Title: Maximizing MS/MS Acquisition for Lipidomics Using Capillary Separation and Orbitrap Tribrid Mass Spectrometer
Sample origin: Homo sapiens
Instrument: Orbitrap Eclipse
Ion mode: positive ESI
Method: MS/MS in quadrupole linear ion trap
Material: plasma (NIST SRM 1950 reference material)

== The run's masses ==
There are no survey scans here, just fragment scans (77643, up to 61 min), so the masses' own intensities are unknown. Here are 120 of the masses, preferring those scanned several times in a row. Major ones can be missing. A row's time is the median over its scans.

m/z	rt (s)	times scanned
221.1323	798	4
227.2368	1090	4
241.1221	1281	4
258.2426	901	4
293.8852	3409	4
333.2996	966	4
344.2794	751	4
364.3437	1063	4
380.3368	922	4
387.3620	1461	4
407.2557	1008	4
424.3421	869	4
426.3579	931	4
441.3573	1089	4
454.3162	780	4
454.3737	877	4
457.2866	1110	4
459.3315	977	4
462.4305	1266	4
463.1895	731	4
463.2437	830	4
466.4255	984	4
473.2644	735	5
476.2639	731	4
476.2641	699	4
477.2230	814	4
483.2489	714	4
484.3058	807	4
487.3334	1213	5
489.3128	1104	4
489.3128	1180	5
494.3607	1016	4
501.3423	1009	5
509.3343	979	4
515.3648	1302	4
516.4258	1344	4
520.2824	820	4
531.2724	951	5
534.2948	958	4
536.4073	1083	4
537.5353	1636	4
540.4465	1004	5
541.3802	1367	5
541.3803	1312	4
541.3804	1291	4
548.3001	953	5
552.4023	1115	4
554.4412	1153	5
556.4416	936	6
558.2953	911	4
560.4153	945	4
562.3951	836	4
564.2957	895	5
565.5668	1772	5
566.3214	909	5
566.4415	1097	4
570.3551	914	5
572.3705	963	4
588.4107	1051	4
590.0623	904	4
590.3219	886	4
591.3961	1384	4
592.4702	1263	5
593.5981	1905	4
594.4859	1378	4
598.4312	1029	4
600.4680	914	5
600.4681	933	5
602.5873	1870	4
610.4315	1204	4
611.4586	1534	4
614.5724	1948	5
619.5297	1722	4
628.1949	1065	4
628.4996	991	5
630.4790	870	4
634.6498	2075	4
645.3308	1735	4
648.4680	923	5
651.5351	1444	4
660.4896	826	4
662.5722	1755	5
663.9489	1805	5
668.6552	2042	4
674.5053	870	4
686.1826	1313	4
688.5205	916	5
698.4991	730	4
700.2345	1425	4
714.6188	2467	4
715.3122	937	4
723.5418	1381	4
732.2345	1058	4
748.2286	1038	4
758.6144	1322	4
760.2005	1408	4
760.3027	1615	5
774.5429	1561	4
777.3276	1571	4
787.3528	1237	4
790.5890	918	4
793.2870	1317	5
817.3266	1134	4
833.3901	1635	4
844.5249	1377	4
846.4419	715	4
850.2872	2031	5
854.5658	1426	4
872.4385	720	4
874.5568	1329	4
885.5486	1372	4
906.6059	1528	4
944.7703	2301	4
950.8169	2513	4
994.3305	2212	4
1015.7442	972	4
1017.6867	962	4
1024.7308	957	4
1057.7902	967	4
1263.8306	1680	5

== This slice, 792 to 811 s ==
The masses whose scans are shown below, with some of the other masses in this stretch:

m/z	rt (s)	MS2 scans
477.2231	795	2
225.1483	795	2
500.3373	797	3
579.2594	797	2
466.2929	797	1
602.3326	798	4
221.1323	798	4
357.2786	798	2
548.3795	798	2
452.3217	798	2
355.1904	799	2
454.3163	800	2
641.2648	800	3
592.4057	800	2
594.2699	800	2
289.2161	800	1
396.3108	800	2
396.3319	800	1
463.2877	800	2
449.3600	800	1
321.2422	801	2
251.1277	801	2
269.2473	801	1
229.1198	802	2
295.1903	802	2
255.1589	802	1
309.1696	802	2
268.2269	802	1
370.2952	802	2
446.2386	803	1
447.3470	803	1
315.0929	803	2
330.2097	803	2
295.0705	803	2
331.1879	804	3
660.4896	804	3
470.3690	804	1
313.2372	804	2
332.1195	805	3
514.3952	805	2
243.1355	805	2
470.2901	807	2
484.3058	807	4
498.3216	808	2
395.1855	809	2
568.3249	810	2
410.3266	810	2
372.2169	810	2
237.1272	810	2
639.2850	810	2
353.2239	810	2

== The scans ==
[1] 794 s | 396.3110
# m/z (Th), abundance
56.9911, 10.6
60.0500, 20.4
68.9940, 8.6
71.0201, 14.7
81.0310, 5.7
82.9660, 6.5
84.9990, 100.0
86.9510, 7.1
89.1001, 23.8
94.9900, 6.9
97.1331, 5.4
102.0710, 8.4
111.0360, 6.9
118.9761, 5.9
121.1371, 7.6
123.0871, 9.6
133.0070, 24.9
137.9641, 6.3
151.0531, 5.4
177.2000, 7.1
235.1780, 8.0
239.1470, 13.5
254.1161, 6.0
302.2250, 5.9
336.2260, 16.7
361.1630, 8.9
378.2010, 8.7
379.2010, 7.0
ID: Ion formula probably C23H42NO4+. A better scan would help confirm this. Some main peaks are unassigned, so the spectrum may be mixed.

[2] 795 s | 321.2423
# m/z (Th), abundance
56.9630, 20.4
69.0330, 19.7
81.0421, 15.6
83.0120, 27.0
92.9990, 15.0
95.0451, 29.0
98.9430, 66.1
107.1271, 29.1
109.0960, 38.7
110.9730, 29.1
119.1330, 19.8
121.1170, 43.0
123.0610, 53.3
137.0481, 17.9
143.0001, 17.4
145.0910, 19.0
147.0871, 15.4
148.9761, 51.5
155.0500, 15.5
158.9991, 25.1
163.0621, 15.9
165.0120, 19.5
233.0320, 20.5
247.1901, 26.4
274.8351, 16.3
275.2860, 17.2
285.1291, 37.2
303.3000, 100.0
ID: Ion formula probably C20H33O3+.

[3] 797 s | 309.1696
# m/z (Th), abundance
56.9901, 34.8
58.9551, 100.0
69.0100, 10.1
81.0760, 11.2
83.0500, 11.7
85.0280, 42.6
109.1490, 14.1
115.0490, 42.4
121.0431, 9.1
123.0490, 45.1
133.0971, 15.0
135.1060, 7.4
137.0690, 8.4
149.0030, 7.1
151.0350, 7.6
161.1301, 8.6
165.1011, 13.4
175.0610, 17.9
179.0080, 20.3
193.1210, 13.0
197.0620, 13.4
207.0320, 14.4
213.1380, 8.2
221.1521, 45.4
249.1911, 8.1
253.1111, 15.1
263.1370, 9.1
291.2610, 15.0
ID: Unknown.

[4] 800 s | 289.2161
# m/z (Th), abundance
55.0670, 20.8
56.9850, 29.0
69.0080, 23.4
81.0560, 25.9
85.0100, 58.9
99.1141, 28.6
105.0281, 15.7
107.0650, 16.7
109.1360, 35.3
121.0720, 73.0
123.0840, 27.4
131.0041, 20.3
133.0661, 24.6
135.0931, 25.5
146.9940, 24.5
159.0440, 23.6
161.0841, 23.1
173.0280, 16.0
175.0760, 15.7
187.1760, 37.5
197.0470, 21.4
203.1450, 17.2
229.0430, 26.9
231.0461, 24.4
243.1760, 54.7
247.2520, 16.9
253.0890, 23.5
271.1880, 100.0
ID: Ion formula probably C19H29O2+. A better scan would help confirm this. Some main peaks are unassigned, so the spectrum may be mixed.

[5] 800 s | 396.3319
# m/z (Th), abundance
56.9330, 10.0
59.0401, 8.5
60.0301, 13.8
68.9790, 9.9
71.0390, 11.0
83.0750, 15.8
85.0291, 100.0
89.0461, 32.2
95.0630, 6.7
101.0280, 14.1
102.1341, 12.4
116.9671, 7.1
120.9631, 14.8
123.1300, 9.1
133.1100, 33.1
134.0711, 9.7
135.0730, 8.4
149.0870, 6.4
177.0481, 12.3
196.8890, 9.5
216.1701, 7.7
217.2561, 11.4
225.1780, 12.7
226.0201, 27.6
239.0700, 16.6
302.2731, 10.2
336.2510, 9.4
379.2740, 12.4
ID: Not annotated.

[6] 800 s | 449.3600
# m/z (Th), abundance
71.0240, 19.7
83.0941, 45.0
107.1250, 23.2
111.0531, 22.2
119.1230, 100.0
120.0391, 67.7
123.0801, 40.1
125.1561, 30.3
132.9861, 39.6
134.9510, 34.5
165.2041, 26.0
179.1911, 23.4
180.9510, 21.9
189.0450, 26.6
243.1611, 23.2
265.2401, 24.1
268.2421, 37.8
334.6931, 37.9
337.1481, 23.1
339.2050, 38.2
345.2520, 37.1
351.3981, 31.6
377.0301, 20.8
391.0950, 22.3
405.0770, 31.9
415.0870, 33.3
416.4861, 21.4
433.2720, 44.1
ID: Unknown.

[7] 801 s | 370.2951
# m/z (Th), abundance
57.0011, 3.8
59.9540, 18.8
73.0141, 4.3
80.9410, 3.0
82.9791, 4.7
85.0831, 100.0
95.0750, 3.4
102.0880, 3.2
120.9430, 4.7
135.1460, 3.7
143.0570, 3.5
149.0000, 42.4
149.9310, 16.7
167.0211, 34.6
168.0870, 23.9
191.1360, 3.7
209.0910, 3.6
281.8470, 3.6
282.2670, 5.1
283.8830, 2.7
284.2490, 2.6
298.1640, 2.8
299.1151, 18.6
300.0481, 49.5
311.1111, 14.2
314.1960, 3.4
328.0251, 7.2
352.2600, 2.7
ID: Ion formula C21H40NO4+; adduct and structure open. A better scan would help confirm this. Some main peaks are unassigned, so the spectrum may be mixed.

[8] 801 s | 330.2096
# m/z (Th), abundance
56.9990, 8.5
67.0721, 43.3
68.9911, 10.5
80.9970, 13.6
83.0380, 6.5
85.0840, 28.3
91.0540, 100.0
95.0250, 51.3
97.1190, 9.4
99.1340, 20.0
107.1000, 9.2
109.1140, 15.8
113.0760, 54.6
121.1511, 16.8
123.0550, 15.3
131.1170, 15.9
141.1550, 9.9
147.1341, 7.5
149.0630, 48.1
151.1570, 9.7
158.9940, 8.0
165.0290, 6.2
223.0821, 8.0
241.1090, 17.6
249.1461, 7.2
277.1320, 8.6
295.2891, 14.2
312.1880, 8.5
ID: No annotation.

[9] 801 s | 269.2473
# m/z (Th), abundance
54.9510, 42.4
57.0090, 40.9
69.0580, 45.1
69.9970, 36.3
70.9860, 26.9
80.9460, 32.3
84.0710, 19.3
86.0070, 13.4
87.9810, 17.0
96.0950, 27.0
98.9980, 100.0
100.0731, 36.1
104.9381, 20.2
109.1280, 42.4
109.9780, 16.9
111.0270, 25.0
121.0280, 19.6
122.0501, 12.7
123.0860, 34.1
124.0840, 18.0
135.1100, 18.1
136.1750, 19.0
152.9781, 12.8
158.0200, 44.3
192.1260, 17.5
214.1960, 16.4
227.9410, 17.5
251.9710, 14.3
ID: Unknown.

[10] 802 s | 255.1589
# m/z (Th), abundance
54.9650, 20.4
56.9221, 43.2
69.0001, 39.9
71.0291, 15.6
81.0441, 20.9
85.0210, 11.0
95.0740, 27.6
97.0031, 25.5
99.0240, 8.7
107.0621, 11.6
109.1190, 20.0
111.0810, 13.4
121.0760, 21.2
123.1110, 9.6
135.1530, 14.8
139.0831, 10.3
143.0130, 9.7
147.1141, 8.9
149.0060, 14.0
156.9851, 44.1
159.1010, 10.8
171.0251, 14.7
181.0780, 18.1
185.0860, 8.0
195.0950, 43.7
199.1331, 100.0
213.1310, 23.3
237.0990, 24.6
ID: Unknown.

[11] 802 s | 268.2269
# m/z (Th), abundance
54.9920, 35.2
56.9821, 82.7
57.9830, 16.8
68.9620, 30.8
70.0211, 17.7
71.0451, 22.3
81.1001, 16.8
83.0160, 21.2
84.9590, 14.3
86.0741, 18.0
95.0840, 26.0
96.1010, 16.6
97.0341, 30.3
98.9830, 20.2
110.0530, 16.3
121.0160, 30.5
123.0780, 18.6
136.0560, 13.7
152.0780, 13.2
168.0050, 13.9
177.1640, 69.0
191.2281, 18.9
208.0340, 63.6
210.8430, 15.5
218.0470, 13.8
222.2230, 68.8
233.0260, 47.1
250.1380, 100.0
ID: Ion formula probably C16H30NO2+.

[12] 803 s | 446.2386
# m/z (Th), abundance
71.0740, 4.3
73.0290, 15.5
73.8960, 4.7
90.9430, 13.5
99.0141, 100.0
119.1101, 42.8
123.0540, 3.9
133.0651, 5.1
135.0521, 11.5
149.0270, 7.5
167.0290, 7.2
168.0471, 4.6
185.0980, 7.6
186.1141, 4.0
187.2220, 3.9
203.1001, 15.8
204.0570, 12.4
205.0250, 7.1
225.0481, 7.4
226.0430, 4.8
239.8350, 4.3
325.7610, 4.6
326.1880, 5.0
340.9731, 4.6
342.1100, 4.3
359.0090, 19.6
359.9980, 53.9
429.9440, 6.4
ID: Ion formula probably C21H36NO9+. A better scan would help confirm this. Some main peaks are unassigned, so the spectrum may be mixed.

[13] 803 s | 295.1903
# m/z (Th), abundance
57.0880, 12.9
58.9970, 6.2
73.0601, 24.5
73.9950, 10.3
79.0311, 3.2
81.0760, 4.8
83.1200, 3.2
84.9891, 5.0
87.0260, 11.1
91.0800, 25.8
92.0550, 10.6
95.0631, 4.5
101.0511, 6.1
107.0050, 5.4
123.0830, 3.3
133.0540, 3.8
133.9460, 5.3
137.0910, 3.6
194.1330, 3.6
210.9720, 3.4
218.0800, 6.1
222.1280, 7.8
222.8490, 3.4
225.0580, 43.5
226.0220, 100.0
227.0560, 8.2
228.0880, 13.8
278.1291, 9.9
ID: Ion formula probably C17H27O4+. Some main peaks are unassigned, so the spectrum may be mixed.

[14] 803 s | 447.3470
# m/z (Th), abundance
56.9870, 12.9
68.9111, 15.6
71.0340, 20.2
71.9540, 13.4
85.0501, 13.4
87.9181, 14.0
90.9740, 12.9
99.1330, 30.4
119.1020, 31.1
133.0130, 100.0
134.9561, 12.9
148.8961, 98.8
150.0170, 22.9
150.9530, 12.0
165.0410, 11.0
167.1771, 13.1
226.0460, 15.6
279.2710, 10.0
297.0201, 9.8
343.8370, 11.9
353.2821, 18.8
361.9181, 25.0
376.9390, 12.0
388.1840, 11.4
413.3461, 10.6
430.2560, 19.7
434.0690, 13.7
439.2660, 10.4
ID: Ion formula probably C28H47O4+. Some main peaks are unassigned, so the spectrum may be mixed.

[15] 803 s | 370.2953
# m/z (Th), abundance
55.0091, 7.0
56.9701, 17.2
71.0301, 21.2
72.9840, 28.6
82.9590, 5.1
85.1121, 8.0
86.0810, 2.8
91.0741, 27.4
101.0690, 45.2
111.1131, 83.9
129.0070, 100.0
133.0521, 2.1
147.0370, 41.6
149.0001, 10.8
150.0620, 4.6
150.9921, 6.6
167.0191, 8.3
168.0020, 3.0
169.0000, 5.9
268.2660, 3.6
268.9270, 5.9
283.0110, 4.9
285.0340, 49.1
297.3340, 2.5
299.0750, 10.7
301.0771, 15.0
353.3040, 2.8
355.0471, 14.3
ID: Ion formula probably C21H40NO4+. Some main peaks are unassigned, so the spectrum may be mixed.

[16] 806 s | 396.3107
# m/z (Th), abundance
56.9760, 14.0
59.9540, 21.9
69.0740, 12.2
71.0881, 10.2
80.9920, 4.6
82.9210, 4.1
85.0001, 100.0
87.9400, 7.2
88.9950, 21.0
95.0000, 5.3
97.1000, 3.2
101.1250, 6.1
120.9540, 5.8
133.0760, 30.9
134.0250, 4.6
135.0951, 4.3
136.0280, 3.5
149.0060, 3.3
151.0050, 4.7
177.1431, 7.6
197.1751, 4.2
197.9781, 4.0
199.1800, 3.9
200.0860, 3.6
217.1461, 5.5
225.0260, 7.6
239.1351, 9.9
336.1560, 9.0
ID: Ion formula probably C23H42NO4+. A better scan would help confirm this. Some main peaks are unassigned, so the spectrum may be mixed.

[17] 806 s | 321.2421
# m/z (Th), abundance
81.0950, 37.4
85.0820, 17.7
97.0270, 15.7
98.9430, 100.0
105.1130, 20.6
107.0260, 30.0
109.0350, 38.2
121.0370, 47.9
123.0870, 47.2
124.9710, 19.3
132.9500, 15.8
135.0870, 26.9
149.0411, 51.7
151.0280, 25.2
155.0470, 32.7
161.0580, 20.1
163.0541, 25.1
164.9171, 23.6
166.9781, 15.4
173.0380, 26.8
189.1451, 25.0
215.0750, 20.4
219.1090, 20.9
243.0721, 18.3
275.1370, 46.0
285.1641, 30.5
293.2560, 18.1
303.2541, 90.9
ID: Ion formula probably C20H33O3+. A better scan would help confirm this.

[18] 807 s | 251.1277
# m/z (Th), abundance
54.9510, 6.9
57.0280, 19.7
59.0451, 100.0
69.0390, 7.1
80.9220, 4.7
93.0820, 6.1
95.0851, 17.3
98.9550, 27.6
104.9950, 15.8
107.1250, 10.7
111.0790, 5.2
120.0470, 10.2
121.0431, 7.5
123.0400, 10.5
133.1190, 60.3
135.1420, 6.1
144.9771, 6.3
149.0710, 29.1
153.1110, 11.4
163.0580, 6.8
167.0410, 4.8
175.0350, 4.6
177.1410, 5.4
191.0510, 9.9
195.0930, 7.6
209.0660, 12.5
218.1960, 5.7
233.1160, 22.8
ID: Ion formula probably C14H19O4+. Some main peaks are unassigned, so the spectrum may be mixed.

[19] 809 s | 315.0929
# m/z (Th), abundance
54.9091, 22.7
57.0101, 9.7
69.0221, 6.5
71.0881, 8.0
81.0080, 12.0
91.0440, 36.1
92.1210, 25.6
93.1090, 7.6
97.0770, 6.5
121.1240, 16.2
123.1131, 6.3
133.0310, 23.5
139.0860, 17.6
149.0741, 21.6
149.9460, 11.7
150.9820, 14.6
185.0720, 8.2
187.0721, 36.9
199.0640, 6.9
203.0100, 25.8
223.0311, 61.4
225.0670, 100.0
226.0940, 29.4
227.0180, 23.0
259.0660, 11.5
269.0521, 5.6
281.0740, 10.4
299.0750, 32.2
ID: Reads as siloxane background ion. A better scan would help confirm this.

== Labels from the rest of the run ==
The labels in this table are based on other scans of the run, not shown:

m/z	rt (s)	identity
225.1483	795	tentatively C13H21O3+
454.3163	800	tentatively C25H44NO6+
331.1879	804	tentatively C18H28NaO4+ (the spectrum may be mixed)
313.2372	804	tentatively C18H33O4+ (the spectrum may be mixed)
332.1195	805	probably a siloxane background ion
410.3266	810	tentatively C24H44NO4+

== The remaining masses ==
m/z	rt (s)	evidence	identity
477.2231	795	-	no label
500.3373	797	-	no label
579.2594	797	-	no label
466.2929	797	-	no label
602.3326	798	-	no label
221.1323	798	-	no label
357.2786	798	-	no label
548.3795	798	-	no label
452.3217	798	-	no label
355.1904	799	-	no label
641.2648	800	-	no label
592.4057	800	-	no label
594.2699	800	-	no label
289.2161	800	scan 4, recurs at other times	tentatively C19H29O2+ (the spectrum may be mixed) (perhaps background, or a peak's tail)
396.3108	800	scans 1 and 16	tentatively C23H42NO4+ (the spectrum may be mixed)
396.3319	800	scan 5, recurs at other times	no label (perhaps background, or a peak's tail)
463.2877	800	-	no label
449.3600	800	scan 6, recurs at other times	no label (perhaps background, or a peak's tail)
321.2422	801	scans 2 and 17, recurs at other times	tentatively C20H33O3+ (perhaps background, or a peak's tail)
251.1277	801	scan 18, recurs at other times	tentatively C14H19O4+ (the spectrum may be mixed) (perhaps background, or a peak's tail)
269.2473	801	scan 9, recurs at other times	no label (perhaps background, or a peak's tail)
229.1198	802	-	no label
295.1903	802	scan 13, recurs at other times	tentatively C17H27O4+ (the spectrum may be mixed) (perhaps background, or a peak's tail)
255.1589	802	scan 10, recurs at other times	no label (perhaps background, or a peak's tail)
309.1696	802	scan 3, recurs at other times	no label (perhaps background, or a peak's tail)
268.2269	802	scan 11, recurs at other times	tentatively C16H30NO2+ (perhaps background, or a peak's tail)
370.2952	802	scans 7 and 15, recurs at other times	probably C21H40NO4+ (the spectrum may be mixed) (perhaps background, or a peak's tail)
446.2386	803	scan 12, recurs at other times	tentatively C21H36NO9+ (the spectrum may be mixed) (perhaps background, or a peak's tail)
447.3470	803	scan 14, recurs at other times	tentatively C28H47O4+ (the spectrum may be mixed) (perhaps background, or a peak's tail)
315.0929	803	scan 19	probably a siloxane background ion
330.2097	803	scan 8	no label
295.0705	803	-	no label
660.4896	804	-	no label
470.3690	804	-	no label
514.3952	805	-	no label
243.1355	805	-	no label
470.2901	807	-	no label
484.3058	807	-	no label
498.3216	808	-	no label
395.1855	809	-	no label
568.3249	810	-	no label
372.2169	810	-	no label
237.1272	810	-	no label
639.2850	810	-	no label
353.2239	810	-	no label